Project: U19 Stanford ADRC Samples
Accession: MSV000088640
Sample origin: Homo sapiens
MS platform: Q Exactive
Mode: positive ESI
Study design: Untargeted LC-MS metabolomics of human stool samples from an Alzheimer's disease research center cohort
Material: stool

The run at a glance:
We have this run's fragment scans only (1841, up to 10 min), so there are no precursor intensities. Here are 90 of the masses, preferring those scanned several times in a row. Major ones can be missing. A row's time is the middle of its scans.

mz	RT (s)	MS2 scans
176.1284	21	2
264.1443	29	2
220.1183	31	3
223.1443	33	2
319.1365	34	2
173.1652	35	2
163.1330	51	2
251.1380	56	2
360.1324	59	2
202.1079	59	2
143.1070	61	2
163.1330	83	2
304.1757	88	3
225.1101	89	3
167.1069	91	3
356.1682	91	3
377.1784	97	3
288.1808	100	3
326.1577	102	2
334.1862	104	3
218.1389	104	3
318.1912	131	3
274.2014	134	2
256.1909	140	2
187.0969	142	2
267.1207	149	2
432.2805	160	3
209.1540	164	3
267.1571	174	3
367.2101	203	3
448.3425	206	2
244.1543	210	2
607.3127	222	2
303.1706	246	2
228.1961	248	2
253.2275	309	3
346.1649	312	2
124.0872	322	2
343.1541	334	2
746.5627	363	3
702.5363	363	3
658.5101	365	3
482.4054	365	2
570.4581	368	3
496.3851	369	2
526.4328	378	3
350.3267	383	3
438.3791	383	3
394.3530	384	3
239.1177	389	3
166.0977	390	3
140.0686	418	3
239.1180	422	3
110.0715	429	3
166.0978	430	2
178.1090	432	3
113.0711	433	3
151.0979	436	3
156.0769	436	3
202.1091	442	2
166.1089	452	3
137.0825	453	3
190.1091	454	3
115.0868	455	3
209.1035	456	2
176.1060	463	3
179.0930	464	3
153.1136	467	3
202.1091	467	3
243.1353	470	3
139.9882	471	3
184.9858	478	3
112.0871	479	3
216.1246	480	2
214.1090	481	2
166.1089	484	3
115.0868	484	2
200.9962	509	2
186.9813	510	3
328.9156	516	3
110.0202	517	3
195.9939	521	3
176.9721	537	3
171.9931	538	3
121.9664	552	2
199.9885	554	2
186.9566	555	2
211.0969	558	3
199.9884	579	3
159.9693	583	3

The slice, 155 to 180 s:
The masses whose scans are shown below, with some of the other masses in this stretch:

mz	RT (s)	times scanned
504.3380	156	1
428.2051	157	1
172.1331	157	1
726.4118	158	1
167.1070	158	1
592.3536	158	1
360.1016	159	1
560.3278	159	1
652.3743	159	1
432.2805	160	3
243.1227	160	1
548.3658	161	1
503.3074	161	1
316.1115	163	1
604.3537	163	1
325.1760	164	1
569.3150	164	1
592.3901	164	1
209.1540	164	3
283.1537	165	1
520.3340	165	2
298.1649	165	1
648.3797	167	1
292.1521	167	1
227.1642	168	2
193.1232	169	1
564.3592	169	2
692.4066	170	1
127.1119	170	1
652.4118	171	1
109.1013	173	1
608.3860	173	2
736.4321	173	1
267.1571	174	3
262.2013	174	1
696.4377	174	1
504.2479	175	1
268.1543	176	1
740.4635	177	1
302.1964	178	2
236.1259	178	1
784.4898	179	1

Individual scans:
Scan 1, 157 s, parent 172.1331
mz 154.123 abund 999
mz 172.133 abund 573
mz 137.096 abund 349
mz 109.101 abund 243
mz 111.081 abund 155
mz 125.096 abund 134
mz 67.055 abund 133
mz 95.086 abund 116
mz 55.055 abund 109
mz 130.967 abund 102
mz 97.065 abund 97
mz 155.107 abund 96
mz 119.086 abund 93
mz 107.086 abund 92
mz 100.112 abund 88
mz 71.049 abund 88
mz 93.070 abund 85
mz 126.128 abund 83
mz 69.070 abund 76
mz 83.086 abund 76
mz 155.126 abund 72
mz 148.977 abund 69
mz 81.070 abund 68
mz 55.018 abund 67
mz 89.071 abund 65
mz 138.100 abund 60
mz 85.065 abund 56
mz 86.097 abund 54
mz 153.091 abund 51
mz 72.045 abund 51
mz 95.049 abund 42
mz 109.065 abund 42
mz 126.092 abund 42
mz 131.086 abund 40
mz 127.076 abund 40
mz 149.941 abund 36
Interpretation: Ion C9H18NO2+, likely [M+H]+ of C9H17NO2; structure open. Confidence 0.75.
Annotated peaks:
- 55.018: C3H3O+
- 55.055: C4H7+
- 67.055: C5H7+
- 69.070: C5H9+
- 71.049: C4H7O+
- 72.045: C3H6NO+
- 81.070: C6H9+ (loss of C3H9NO2)
- 83.086: C6H11+ (loss of C3H7NO2)
- 85.065: C5H9O+ (loss of C4H9NO)
- 86.097: C5H12N+ (loss of C4H6O2)
- 93.070: C7H9+
- 95.049: C6H7O+
- 95.086: C7H11+ (loss of C2H7NO2)
- 97.065: C6H9O+ (loss of C3H9NO)
- 100.112: C6H14N+ (loss of C3H4O2)
- 107.086: C8H11+
- 109.065: C7H9O+
- 109.101: C8H13+ (loss of CH5NO2)
- 111.081: C7H11O+ (loss of C2H7NO)
- 119.086: C9H11+ (loss of 2 H2O + NH3)
- 125.096: C8H13O+ (loss of CH5NO)
- 126.092: C7H12NO+ (loss of C2H6O)
- 126.128: C8H16N+ (loss of CH2O2)
- 127.076: C7H11O2+ (loss of C2H7N)
- 137.096: C9H13O+ (loss of H2O + NH3)
- 154.123: C9H16NO+ (loss of H2O)
- 155.107: C9H15O2+ (loss of NH3)
- 172.133: C9H18NO2+ (precursor)

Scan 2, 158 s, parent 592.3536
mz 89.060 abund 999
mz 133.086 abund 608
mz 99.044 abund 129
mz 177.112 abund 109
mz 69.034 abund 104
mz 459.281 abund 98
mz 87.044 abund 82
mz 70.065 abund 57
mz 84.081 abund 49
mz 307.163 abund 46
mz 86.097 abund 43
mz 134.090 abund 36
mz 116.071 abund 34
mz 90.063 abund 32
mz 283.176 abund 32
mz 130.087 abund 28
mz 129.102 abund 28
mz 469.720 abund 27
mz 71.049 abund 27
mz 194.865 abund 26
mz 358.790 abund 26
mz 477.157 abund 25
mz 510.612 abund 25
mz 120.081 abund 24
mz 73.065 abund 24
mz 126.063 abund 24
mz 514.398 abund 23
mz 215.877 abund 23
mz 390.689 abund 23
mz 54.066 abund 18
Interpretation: Ion C25H54NO14+, likely [M+NH4]+ of C25H50O14; structure open. Confidence 0.80.
Annotated peaks:
- 69.034: C4H5O+
- 87.044: C4H7O2+
- 89.060: C4H9O2+
- 99.044: C5H7O2+
- 133.086: C6H13O3+
- 177.112: C8H17O4+
- 459.281: C20H43O11+
Chance of each structure for C25H50O14 [M+NH4]+:
- O=C(O)CCOCCOCCOCCOCCOCCOCCOCCOCCOCCOCCOCCO 13%
- O=COCCOCCOCCOCCOCCOCCOCCOCCOCCOCCOCCOCCO (in silico) 12%
- COC(=O)COCCOCCOCCOCCOCCOCCOCCOCCOCCOCCOCCO 9%
- something else 66%

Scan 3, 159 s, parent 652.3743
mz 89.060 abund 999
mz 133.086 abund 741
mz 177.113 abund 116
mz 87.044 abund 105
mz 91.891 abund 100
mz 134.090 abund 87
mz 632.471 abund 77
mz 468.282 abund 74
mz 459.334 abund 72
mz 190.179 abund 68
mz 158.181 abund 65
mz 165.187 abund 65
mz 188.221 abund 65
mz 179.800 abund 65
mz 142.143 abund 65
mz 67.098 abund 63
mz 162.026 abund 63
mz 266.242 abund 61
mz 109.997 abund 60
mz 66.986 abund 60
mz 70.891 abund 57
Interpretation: Fragments with one fitting formula: 133.086 C6H13O3+, 89.060 C4H9O2+, 87.044 C4H7O2+. Often a marker: 133.086 (polyethylene glycol unit), 89.060 (polyethylene glycol unit); isomers are possible. No formula scored well. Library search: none.

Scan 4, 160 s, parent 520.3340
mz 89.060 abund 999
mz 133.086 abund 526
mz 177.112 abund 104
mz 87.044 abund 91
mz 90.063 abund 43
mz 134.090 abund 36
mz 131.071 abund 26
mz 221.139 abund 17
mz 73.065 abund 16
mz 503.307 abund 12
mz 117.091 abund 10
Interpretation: Level 2: undecaethylene glycol | C22H46O12 | [M+NH4]+ | OCCOCCOCCOCCOCCOCCOCCOCCOCCOCCOCCO.
Annotated peaks:
- 73.065: C4H9O+
- 87.044: C4H7O2+
- 89.060: C4H9O2+ (piece *CCOCCO)
- 131.071: C6H11O3+
- 133.086: C6H13O3+ (piece *CCOCCOCCO)
- 177.112: C8H17O4+ (piece *CCOCCOCCOCCO)
- 221.139: C10H21O5+ (piece *CCOCCOCCOCCOCCO)
- 503.307: C22H47O12+ (loss of NH3)

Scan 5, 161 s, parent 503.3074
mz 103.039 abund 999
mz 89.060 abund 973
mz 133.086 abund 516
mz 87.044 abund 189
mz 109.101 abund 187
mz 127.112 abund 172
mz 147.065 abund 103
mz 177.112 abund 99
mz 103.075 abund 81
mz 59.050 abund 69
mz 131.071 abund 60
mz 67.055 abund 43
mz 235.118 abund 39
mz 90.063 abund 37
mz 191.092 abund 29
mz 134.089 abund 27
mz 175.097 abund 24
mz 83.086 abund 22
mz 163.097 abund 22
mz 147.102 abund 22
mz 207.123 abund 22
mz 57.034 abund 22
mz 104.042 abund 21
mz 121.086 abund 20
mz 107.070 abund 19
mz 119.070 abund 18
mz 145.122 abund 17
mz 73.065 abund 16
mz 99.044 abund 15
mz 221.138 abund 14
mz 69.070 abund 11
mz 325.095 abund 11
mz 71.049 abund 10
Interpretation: Comes out with scan 4, and together they fit one molecule, C22H46O12, as [M+NH4]+ there and [M+H]+ here. undecaethylene glycol, OCCOCCOCCOCCOCCOCCOCCOCCOCCOCCOCCO; C22H46O12, [M+H]+. No standard was run. Confidence 0.95. Likely class: Organooxygen compounds.
Annotated peaks:
- 59.050: C3H7O+
- 67.055: C5H7+
- 87.044: C4H7O2+
- 89.060: C4H9O2+ (piece *CCOCCO)
- 103.039: C4H7O3+
- 103.075: C5H11O2+
- 109.101: C8H13+
- 127.112: C8H15O+
- 131.071: C6H11O3+
- 133.086: C6H13O3+ (piece *CCOCCOCCO)
- 147.065: C6H11O4+
- 177.112: C8H17O4+ (piece *CCOCCOCCOCCO)
Chance of each structure for C22H46O12 [M+H]+:
- undecaethylene glycol, OCCOCCOCCOCCOCCOCCOCCOCCOCCOCCOCCO 95%
- something else 5%

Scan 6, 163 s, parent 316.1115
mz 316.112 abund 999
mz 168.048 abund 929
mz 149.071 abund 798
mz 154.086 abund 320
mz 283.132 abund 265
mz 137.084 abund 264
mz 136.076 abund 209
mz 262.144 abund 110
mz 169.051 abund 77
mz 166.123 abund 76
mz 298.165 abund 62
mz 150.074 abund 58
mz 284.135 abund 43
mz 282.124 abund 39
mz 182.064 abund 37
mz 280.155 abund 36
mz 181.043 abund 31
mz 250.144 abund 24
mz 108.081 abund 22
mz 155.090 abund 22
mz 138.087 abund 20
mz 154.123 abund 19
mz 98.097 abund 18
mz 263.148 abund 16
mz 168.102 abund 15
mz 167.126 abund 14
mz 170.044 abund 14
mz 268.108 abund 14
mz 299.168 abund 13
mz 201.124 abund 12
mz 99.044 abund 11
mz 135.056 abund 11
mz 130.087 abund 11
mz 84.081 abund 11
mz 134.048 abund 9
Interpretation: Level 3: C16H17N3O2S | [M+H]+ | Omeprazole 4-desmethylthioether or isomer | COc1ccc2[nH]c(SCc3[nH]cc(C)c(=O)c3C)nc2c1.
Annotated peaks:
- 108.081: C7H10N+
- 136.076: C8H10NO+
- 137.084: C8H11NO+•
- 149.071: C8H9N2O+
- 168.048: C8H10NOS+
- 181.043: C8H9N2OS+
- 268.108: C15H14N3O2+ (loss of CH4S)
- 282.124: C16H16N3O2+ (loss of H2S)
- 283.132: C16H17N3O2+•
- 316.112: C16H18N3O2S+ (precursor)

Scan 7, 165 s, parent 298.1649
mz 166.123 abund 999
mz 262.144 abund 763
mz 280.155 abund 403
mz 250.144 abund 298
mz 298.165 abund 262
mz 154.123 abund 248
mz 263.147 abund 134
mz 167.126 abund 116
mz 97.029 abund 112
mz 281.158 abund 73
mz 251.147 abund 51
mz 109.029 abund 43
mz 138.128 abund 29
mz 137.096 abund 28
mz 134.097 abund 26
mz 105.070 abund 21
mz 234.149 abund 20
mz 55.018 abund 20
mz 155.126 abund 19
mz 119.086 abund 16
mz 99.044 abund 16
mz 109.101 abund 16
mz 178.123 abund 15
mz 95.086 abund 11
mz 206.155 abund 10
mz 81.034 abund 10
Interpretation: Ion formula C15H24NO5+; adduct and structure open. Confidence 0.95.
Annotated peaks:
- 97.029: C5H5O2+
- 109.029: C6H5O2+
- 154.123: C9H16NO+
- 166.123: C10H16NO+
- 250.144: C14H20NO3+ (loss of CH4O2)
- 262.144: C15H20NO3+ (loss of 2 H2O)
- 280.155: C15H22NO4+ (loss of H2O)
- 298.165: C15H24NO5+ (precursor)

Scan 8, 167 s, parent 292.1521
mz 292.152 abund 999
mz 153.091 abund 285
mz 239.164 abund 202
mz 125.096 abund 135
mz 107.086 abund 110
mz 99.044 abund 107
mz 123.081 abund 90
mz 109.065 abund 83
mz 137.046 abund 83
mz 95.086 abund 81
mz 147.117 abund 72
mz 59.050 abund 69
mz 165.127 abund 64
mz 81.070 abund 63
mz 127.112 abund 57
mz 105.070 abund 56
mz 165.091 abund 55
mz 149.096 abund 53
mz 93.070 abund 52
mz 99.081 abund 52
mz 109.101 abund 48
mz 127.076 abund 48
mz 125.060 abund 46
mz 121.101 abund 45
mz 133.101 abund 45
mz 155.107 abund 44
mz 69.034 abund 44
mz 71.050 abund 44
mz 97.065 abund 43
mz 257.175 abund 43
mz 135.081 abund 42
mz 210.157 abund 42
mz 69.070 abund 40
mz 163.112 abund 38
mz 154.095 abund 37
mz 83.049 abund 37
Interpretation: Fragments with one fitting formula: 165.127 C11H17O+, 163.112 C11H15O+, 155.107 C9H15O2+, 149.096 C10H13O+, 147.117 C11H15+, 137.046 C5H5N4O+, 135.081 C9H11O+, 133.101 C10H13+, 127.112 C8H15O+, 127.076 C7H11O2+, 125.096 C8H13O+, 125.060 C7H9O2+, 123.081 C8H11O+, 121.101 C9H13+, 109.101 C8H13+, 109.065 C7H9O+, 107.086 C8H11+, 105.070 C8H9+, 99.081 C6H11O+, 99.044 C5H7O2+, 97.065 C6H9O+, 95.086 C7H11+, 93.070 C7H9+, 83.049 C5H7O+, 81.070 C6H9+, 71.050 C4H7O+, 69.070 C5H9+, 69.034 C4H5O+, 59.050 C3H7O+. Formula candidates: C14H23NNaO4+ 0.09. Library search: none.

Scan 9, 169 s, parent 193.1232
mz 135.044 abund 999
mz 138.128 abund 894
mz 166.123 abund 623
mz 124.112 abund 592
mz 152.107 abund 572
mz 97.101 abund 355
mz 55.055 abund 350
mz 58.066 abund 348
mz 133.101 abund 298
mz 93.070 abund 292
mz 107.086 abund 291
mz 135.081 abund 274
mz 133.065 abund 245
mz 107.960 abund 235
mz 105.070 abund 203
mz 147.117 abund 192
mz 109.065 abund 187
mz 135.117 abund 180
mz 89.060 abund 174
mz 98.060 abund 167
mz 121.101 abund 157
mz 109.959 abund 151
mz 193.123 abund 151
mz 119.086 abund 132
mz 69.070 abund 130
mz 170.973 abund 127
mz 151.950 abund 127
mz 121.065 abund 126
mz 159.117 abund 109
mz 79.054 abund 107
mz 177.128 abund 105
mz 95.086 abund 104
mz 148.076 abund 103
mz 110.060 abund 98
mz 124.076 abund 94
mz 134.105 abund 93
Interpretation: Ion formula C12H17O2+; adduct and structure open. Confidence 0.91.
Annotated peaks:
- 55.055: C4H7+
- 69.070: C5H9+
- 79.054: C6H7+
- 93.070: C7H9+
- 95.086: C7H11+ (loss of C5H6O2)
- 97.101: C7H13+ (loss of C5H4O2)
- 105.070: C8H9+ (loss of C4H8O2)
- 107.086: C8H11+ (loss of C4H6O2)
- 109.065: C7H9O+ (loss of C5H8O)
- 119.086: C9H11+ (loss of C3H6O2)
- 121.065: C8H9O+ (loss of C4H8O)
- 121.101: C9H13+ (loss of C3H4O2)
- 133.065: C9H9O+ (loss of C3H8O)
- 133.101: C10H13+ (loss of C2H4O2)
- 135.044: C8H7O2+ (loss of C4H10)
- 135.081: C9H11O+ (loss of C3H6O)
- 135.117: C10H15+ (loss of C2H2O2)
- 147.117: C11H15+ (loss of CH2O2)
- 193.123: C12H17O2+ (precursor)

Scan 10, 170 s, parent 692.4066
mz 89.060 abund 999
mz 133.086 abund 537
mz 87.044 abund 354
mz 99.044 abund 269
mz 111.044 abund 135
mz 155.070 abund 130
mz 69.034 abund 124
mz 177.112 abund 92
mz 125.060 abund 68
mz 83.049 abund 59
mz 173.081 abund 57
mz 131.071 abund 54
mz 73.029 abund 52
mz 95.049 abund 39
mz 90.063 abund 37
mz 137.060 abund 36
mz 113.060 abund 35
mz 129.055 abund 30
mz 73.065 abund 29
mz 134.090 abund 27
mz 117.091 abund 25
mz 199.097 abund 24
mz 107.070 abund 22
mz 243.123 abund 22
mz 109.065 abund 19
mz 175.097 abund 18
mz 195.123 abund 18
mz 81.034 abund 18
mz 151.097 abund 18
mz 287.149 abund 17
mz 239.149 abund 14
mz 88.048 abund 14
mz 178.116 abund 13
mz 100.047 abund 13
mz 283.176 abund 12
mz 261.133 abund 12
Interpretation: Ion C30H62NO16+, likely [M+NH4]+ of C30H58O16; structure open. Confidence 0.97.
Annotated peaks:
- 69.034: C4H5O+
- 73.029: C3H5O2+
- 83.049: C5H7O+
- 87.044: C4H7O2+
- 89.060: C4H9O2+
- 99.044: C5H7O2+
- 111.044: C6H7O2+
- 125.060: C7H9O2+
- 131.071: C6H11O3+
- 133.086: C6H13O3+
- 155.070: C8H11O3+
- 173.081: C8H13O4+
- 177.112: C8H17O4+

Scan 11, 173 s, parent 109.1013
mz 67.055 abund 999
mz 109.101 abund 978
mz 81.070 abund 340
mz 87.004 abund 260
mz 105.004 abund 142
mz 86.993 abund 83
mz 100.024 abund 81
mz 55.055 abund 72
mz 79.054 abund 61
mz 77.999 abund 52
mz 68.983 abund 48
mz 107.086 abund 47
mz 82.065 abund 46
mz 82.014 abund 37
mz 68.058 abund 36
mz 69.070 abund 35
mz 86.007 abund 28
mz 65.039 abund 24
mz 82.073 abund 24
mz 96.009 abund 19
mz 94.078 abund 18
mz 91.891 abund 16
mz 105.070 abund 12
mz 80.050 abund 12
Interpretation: Ion formula C8H13+; adduct and structure open. Possibly formed in the source. Confidence 1.00.
Annotated peaks:
- 55.055: C4H7+ (loss of C4H6)
- 67.055: C5H7+ (loss of C3H6)
- 79.054: C6H7+ (loss of C2H6)
- 81.070: C6H9+ (loss of C2H4)
- 109.101: C8H13+ (precursor)

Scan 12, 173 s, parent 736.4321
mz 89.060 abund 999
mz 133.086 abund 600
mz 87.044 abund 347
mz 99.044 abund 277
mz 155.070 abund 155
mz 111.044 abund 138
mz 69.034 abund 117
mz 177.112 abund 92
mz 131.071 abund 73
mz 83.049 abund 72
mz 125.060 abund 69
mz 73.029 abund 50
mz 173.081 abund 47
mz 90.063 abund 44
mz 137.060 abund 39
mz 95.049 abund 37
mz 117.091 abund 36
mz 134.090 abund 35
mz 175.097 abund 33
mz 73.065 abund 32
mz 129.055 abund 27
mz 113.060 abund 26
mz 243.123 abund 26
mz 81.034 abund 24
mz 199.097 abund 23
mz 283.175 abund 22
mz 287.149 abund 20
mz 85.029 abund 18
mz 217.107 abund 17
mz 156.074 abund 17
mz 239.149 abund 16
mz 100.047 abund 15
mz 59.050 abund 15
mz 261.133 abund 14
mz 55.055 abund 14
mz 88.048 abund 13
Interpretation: Ion C32H66NO17+, likely [M+NH4]+ of C32H62O17; structure open. Confidence 0.88.
Annotated peaks:
- 69.034: C4H5O+
- 73.029: C3H5O2+
- 83.049: C5H7O+
- 87.044: C4H7O2+
- 89.060: C4H9O2+
- 99.044: C5H7O2+
- 111.044: C6H7O2+
- 125.060: C7H9O2+
- 131.071: C6H11O3+
- 133.086: C6H13O3+
- 155.070: C8H11O3+
- 173.081: C8H13O4+
- 177.112: C8H17O4+
Chance of each structure for C32H62O17 [M+NH4]+:
- OCCOCCOCCOCCOCCOCCOCCOC1COC2C(OCCOCCOCCOCCOCCOCCO)COC12 (in silico) 12%
- something else 88%

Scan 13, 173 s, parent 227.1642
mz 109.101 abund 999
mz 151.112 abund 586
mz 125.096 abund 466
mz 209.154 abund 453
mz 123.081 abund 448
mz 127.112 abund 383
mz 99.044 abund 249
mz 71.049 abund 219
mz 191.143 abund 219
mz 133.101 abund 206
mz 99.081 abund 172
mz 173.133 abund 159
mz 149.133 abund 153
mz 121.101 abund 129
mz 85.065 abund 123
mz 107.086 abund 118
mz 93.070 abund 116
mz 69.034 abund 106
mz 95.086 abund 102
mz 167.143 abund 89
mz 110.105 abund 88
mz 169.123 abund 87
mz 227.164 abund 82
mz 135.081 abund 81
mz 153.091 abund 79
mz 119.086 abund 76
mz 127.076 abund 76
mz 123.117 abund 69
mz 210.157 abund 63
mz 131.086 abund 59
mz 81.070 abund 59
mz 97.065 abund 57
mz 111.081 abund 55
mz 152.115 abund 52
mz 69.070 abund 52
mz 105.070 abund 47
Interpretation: Ion formula C13H23O3+; adduct and structure open. Confidence 1.00.
Annotated peaks:
- 69.034: C4H5O+
- 69.070: C5H9+
- 71.049: C4H7O+
- 81.070: C6H9+
- 85.065: C5H9O+
- 93.070: C7H9+
- 95.086: C7H11+
- 97.065: C6H9O+
- 99.044: C5H7O2+
- 99.081: C6H11O+
- 105.070: C8H9+
- 107.086: C8H11+
- 109.101: C8H13+
- 111.081: C7H11O+
- 119.086: C9H11+
- 121.101: C9H13+
- 123.081: C8H11O+
- 123.117: C9H15+
- 125.096: C8H13O+
- 127.076: C7H11O2+
- 127.112: C8H15O+
- 131.086: C10H11+
- 133.101: C10H13+
- 149.133: C11H17+ (loss of C2H6O3)
- 151.112: C10H15O+ (loss of C3H8O2)
- 153.091: C9H13O2+ (loss of C4H10O)
- 167.143: C11H19O+ (loss of C2H4O2)
- 169.123: C10H17O2+ (loss of C3H6O)
- 173.133: C13H17+ (loss of 3 H2O)
- 191.143: C13H19O+ (loss of 2 H2O)
- 209.154: C13H21O2+ (loss of H2O)
- 227.164: C13H23O3+ (precursor)

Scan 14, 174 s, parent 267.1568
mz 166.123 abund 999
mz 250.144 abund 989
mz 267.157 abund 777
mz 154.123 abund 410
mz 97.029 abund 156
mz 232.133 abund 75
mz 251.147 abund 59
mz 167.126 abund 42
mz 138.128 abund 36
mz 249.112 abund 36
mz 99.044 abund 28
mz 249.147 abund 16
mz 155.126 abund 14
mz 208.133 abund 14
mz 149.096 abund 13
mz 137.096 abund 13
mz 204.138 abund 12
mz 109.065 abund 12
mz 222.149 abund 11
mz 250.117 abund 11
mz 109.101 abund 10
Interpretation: Ion formula C13H24NaO4+; adduct and structure open. This ion alone may not settle the call. Much of the strong signal is not assigned to this ion.

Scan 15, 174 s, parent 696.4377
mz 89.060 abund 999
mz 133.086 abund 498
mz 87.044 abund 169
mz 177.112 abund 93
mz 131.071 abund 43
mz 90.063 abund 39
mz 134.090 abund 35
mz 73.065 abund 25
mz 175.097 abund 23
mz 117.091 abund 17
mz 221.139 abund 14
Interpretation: Likely HO-PEG15-OH, OCCOCCOCCOCCOCCOCCOCCOCCOCCOCCOCCOCCOCCOCCOCCO (C30H62O16, [M+NH4]+). Confidence 0.89.
Annotated peaks:
- 87.044: C4H7O2+
- 89.060: C4H9O2+ (piece *CCOCCO)
- 131.071: C6H11O3+
- 133.086: C6H13O3+ (piece *CCOCCOCCO)
- 177.112: C8H17O4+ (piece *CCOCCOCCOCCO)
Chance of each structure for C30H62O16 [M+NH4]+:
- HO-PEG15-OH, OCCOCCOCCOCCOCCOCCOCCOCCOCCOCCOCCOCCOCCOCCOCCO 89%
- something else 11%

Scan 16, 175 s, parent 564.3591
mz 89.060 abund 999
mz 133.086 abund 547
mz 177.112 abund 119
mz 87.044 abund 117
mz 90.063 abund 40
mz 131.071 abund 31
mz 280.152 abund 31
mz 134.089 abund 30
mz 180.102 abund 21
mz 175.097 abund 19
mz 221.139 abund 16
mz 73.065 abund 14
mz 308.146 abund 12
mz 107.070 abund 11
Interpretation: Level 3: C24H50O13 | [M+NH4]+ | dodecaethylene glycol or isomer | OCCOCCOCCOCCOCCOCCOCCOCCOCCOCCOCCOCCO.
Annotated peaks:
- 73.065: C4H9O+
- 87.044: C4H7O2+
- 89.060: C4H9O2+
- 131.071: C6H11O3+
- 133.086: C6H13O3+
- 175.097: C8H15O4+
- 177.112: C8H17O4+
- 221.139: C10H21O5+

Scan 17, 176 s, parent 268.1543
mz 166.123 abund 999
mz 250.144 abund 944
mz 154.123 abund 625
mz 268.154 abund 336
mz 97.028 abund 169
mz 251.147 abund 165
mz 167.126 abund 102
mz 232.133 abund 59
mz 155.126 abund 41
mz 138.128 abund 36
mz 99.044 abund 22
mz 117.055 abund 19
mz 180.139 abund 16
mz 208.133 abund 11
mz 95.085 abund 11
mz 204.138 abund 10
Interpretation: Ion formula C14H22NO4+; adduct and structure open. Confidence 0.99.
Annotated peaks:
- 97.028: C5H5O2+
- 154.123: C9H16NO+
- 166.123: C10H16NO+
- 232.133: C14H18NO2+ (loss of 2 H2O)
- 250.144: C14H20NO3+ (loss of H2O)
- 268.154: C14H22NO4+ (precursor)

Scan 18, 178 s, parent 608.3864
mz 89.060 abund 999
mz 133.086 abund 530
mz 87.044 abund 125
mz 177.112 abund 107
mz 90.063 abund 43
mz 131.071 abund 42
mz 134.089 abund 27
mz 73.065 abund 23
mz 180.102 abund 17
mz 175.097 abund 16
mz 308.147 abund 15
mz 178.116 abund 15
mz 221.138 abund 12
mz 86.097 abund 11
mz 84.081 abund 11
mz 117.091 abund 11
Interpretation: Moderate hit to HO-PEG13-OH, OCCOCCOCCOCCOCCOCCOCCOCCOCCOCCOCCOCCOCCO; C26H54O14 as [M+NH4]+. The formula is firmer than the structure.
Annotated peaks:
- 73.065: C4H9O+
- 87.044: C4H7O2+
- 89.060: C4H9O2+
- 117.091: C6H13O2+
- 133.086: C6H13O3+
- 177.112: C8H17O4+
- 221.138: C10H21O5+

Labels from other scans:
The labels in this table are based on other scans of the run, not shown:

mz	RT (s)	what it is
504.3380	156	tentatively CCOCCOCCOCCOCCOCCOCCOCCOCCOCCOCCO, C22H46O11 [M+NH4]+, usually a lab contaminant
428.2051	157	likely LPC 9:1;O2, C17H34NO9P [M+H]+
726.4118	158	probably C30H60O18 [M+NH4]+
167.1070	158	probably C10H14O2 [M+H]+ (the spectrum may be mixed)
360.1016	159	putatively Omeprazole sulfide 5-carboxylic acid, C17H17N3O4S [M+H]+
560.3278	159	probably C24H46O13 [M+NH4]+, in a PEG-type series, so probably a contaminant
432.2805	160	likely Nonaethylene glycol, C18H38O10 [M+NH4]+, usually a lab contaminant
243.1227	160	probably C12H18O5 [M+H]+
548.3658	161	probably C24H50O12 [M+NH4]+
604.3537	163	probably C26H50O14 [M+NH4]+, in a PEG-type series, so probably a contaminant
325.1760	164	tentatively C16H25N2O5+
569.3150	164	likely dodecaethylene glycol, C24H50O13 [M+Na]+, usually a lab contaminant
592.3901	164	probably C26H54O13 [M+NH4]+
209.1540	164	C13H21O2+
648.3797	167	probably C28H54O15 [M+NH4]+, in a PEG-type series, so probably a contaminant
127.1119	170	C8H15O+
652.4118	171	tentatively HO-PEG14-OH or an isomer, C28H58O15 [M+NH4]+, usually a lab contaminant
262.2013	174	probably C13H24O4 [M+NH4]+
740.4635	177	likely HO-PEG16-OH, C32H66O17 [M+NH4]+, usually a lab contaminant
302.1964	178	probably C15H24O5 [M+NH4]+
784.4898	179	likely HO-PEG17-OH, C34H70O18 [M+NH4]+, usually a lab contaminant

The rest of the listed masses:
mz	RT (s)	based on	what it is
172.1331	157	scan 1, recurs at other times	probably C9H17NO2 [M+H]+ (perhaps background, or a peak's tail)
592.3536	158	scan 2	probably C25H50O14 [M+NH4]+
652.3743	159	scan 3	not assigned
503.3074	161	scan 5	undecaethylene glycol, C22H46O12 [M+H]+, usually a lab contaminant
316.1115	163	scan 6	tentatively Omeprazole 4-desmethylthioether or an isomer, C16H17N3O2S [M+H]+
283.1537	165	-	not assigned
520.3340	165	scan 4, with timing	probably [M+NH4]+ of the molecule that gives 503.3074 (undecaethylene glycol), usually a lab contaminant
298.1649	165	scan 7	C15H24NO5+
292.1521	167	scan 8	not assigned
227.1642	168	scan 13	C13H23O3+
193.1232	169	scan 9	C12H17O2+
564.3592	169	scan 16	tentatively dodecaethylene glycol or an isomer, C24H50O13 [M+NH4]+, usually a lab contaminant
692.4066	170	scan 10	probably C30H58O16 [M+NH4]+, in a PEG-type series, so probably a contaminant
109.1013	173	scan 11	C8H13+
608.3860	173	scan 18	tentatively HO-PEG13-OH or an isomer, C26H54O14 [M+NH4]+, usually a lab contaminant
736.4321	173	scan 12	probably C32H62O17 [M+NH4]+, in a PEG-type series, so probably a contaminant
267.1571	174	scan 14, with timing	probably [M+Na]+ of the molecule that gives 262.2013 (C13H24O4)
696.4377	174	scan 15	likely HO-PEG15-OH, C30H62O16 [M+NH4]+, usually a lab contaminant
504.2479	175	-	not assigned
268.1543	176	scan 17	C14H22NO4+
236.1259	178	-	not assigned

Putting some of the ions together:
- At 161 s, 2 masses probably come from one molecule, undecaethylene glycol (C22H46O12), usually a lab contaminant: 503.3074 [M+H]+ and 520.3340 [M+NH4]+.
- At 174 s, 2 masses probably come from one molecule, C13H24O4: 262.2013 [M+NH4]+ and 267.1571 [M+Na]+.